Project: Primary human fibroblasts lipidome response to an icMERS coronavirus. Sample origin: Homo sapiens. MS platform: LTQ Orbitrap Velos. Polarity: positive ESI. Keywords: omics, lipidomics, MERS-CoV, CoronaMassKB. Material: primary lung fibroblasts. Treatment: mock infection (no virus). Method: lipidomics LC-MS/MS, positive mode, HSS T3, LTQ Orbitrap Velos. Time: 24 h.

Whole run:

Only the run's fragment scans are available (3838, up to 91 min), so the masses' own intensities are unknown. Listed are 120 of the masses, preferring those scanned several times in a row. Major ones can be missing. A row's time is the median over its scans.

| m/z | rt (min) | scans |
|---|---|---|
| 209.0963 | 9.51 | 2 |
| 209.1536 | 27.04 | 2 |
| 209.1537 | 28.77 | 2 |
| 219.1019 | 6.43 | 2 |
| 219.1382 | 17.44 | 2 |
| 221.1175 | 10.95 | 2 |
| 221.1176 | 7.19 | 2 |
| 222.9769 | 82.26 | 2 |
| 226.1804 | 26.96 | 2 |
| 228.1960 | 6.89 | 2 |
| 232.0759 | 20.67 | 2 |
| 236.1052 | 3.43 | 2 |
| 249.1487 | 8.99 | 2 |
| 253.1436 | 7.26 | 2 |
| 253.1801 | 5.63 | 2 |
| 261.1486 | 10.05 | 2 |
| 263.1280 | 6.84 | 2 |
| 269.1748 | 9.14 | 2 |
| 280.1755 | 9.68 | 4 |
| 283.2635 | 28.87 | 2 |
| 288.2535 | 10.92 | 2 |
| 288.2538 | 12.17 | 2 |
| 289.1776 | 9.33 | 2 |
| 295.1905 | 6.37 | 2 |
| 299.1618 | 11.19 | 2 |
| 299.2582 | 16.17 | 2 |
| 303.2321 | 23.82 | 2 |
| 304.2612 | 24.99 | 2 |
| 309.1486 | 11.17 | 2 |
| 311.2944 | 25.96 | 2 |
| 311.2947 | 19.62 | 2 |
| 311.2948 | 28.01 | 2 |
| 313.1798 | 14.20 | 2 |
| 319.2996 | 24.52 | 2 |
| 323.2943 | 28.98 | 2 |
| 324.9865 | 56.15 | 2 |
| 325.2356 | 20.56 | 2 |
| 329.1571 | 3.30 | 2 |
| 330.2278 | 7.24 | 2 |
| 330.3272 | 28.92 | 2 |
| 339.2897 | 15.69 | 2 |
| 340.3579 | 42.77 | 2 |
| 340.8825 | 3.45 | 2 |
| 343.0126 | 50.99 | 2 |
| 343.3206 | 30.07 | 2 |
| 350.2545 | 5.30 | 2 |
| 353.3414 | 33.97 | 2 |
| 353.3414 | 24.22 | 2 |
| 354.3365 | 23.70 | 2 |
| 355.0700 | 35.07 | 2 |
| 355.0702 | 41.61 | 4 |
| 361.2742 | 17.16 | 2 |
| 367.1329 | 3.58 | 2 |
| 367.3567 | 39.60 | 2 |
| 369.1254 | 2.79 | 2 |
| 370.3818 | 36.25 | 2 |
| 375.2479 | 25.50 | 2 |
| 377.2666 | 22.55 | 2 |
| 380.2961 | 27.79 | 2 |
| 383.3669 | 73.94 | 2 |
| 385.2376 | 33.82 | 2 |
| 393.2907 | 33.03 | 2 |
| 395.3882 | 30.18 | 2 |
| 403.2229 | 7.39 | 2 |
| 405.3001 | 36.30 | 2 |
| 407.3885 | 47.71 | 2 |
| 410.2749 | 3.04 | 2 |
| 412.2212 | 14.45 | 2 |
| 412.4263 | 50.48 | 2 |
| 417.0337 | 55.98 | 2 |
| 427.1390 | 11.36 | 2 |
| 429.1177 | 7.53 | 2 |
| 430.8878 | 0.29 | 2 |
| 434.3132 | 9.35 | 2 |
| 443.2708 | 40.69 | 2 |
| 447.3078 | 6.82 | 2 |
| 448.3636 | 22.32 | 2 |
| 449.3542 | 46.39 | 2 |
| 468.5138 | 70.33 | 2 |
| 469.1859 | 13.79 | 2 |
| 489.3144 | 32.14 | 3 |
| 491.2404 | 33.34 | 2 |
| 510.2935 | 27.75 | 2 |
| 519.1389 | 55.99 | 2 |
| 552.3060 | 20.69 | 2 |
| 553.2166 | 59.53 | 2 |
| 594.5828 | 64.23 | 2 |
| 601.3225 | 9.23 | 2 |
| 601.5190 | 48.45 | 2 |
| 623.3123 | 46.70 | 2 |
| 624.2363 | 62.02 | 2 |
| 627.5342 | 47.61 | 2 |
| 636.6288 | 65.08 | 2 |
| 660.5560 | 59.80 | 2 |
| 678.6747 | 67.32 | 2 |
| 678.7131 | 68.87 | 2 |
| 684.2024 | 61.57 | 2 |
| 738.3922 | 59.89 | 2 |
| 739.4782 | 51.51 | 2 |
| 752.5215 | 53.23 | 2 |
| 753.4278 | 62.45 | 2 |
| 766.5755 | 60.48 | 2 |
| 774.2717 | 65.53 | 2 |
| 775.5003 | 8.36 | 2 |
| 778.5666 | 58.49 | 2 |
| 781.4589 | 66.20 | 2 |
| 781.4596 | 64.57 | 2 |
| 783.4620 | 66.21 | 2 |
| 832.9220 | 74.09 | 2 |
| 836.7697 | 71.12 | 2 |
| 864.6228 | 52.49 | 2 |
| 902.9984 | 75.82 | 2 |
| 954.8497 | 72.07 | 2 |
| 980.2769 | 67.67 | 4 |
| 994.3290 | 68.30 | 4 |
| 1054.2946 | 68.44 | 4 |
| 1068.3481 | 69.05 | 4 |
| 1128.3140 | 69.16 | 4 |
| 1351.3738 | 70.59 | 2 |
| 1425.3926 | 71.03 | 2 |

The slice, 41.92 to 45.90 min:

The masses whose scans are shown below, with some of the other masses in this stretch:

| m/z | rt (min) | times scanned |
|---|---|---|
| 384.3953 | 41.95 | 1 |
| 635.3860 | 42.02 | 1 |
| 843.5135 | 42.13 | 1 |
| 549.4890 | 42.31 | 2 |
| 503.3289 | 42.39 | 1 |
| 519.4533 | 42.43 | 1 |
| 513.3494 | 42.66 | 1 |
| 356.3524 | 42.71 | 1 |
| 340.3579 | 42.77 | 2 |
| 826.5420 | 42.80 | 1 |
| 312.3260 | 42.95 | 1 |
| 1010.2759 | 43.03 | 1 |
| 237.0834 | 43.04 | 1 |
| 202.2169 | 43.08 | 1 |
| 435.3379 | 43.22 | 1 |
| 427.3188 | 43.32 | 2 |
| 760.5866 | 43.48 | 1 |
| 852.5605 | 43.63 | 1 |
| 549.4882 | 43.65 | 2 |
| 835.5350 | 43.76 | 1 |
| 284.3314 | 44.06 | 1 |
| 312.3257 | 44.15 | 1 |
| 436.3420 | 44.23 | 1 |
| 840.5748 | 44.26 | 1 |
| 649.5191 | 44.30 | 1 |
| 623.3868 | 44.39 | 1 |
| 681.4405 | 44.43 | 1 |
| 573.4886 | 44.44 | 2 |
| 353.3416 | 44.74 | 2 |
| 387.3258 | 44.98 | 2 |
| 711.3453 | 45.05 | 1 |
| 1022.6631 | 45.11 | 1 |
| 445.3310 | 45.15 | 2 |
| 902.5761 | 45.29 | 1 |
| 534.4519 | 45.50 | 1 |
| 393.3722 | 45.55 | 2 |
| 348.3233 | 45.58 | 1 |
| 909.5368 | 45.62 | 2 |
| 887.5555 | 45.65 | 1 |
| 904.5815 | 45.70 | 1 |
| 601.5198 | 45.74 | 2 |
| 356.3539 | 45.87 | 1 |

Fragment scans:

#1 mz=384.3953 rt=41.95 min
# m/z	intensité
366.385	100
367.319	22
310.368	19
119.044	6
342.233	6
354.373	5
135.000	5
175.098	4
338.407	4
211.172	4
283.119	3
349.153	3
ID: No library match. Candidate ion formulas, none certain: C23H50N3O+, score 0.36. Precursor loses H2O to 366.385.

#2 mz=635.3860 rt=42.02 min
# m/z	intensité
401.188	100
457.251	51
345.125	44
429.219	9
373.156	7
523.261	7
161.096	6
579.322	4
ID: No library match. Candidate ion formulas, none certain: C39H56O5P+, score 0.45.

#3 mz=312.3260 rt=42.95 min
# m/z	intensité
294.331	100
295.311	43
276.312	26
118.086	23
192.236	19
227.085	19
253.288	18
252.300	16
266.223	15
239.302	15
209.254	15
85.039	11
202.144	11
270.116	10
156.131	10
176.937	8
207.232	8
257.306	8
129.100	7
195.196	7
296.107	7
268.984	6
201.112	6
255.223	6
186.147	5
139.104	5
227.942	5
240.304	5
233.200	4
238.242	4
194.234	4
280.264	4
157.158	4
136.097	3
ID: Ion formula probably C20H42NO+. Much of the strong signal is not assigned to this ion.

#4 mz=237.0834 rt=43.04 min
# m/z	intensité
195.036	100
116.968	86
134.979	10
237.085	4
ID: Reads as inorganic or metal-containing ion.

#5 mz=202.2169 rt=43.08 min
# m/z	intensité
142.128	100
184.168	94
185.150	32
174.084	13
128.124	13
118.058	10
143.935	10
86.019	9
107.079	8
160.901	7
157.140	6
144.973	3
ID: Ion formula probably C12H28NO+. Much of the strong signal is not assigned to this ion.

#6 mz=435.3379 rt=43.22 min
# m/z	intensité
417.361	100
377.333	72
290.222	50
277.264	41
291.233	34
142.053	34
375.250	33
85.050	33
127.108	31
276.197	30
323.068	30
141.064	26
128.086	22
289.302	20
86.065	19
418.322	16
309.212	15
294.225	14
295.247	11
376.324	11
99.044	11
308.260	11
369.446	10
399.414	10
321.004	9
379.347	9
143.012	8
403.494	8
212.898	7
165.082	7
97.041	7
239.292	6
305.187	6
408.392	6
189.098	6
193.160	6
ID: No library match. Formula: undetermined. By mass alone: 99.044 C5H7O2+.

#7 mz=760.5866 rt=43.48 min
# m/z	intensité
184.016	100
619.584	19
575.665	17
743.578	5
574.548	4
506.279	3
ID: Ion formula probably C42H83NO8P+. Likely class: Glycerophospholipids.
Annotated peaks: 184.016 C7H7NO3P+

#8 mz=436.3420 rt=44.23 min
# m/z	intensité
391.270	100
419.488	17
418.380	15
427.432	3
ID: Ion formula probably C26H46NO4+.

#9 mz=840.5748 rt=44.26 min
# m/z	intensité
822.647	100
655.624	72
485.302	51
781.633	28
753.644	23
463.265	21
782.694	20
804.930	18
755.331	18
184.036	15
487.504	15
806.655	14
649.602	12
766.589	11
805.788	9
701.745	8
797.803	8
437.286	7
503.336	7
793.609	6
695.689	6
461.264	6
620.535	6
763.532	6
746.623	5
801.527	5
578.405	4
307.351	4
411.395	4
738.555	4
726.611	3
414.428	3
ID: Ion formula probably C46H83NO10P+. Much of the strong signal is not assigned to this ion.

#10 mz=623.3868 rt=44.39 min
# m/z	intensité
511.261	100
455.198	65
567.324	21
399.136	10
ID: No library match. Candidate ion formulas, none certain: C38H56O5P+, score 0.16. Precursor loses C4H8 to 567.324.

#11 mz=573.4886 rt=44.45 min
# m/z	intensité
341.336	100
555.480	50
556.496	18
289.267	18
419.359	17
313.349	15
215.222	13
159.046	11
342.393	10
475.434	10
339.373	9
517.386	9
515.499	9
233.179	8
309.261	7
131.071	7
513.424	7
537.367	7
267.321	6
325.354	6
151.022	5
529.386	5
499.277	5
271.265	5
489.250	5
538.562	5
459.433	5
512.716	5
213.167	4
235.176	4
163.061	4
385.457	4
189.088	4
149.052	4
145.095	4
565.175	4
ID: Ion formula probably C37H65O4+. A better scan would help confirm this. Much of the strong signal is not assigned to this ion.

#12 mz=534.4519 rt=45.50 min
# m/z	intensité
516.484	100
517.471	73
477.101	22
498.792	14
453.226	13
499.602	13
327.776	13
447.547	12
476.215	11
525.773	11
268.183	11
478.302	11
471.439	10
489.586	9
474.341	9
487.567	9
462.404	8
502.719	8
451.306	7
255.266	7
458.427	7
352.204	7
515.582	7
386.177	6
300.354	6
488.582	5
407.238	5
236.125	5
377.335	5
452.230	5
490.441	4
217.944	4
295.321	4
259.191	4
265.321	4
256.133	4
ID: Ion formula probably C33H60NO4+. Much of the strong signal is not assigned to this ion.

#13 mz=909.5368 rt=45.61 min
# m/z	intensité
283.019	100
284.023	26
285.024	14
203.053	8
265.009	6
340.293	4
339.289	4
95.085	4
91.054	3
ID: Tentatively the lipid PI 38:5 (C47H81O13P, [M+Na]+). What was isolated is the M+2 isotope of that ion.

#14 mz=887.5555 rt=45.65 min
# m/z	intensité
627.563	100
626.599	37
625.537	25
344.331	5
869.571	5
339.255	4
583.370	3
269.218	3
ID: Probably PI 38:5, C47H81O13P, as [M+H]+. What was isolated is the M+2 isotope of that ion.

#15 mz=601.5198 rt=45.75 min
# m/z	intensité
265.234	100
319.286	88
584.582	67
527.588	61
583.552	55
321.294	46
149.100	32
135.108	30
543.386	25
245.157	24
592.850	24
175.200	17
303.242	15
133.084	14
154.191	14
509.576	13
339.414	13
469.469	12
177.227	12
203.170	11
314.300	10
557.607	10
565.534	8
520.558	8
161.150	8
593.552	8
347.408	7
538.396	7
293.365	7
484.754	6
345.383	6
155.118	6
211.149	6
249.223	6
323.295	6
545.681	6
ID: Ion formula probably C39H69O4+. Much of the strong signal is not assigned to this ion.

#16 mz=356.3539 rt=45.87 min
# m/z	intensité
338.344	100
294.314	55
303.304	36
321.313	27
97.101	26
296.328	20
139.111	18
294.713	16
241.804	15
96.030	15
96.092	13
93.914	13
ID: Ion formula probably C22H46NO2+. A better scan would help confirm this.

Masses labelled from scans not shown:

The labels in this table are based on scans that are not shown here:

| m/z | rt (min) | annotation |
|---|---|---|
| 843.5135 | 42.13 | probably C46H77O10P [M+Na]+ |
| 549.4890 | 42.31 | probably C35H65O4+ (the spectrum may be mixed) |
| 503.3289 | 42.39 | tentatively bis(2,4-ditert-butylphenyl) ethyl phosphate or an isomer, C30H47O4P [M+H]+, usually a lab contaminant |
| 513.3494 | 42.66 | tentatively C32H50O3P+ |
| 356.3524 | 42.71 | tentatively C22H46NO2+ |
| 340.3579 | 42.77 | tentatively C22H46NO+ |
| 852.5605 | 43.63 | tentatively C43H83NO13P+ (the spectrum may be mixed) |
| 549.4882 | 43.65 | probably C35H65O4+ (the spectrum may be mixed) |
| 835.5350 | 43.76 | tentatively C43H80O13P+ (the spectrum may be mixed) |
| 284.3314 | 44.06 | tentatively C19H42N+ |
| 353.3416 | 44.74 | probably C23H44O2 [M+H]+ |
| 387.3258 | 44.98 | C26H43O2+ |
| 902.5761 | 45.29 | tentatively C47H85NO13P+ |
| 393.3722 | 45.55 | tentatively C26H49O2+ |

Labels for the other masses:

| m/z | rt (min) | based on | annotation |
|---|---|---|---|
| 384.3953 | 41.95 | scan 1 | unlabelled |
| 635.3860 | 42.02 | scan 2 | unlabelled |
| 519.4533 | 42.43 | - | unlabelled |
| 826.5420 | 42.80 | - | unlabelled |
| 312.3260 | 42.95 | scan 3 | tentatively C20H42NO+ (the spectrum may be mixed) |
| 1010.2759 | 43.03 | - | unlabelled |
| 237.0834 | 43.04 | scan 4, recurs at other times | probably an inorganic or metal-containing ion (perhaps background, or a peak's tail) |
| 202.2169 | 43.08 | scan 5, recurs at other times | tentatively C12H28NO+ (the spectrum may be mixed) (perhaps background, or a peak's tail) |
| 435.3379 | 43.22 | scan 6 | unlabelled |
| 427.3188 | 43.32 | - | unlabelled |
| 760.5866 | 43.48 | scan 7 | tentatively C42H83NO8P+ |
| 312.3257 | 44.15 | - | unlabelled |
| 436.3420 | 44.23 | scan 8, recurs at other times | tentatively C26H46NO4+ (perhaps background, or a peak's tail) |
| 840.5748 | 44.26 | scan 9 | tentatively C46H83NO10P+ (the spectrum may be mixed) |
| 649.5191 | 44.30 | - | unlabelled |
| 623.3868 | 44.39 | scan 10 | unlabelled |
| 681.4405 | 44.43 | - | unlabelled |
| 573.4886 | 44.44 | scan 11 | tentatively C37H65O4+ (the spectrum may be mixed) |
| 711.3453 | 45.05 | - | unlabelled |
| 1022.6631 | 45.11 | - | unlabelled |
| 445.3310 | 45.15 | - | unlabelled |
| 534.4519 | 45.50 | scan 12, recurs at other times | tentatively C33H60NO4+ (the spectrum may be mixed) (perhaps background, or a peak's tail) |
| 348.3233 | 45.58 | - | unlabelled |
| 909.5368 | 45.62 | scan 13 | perhaps an isotope peak of C47H81NaO13P+ |
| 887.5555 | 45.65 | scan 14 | perhaps an isotope peak of C47H82O13P+ |
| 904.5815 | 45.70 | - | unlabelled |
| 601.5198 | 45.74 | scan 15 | tentatively C39H69O4+ (the spectrum may be mixed) |
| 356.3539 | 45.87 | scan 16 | tentatively C22H46NO2+ |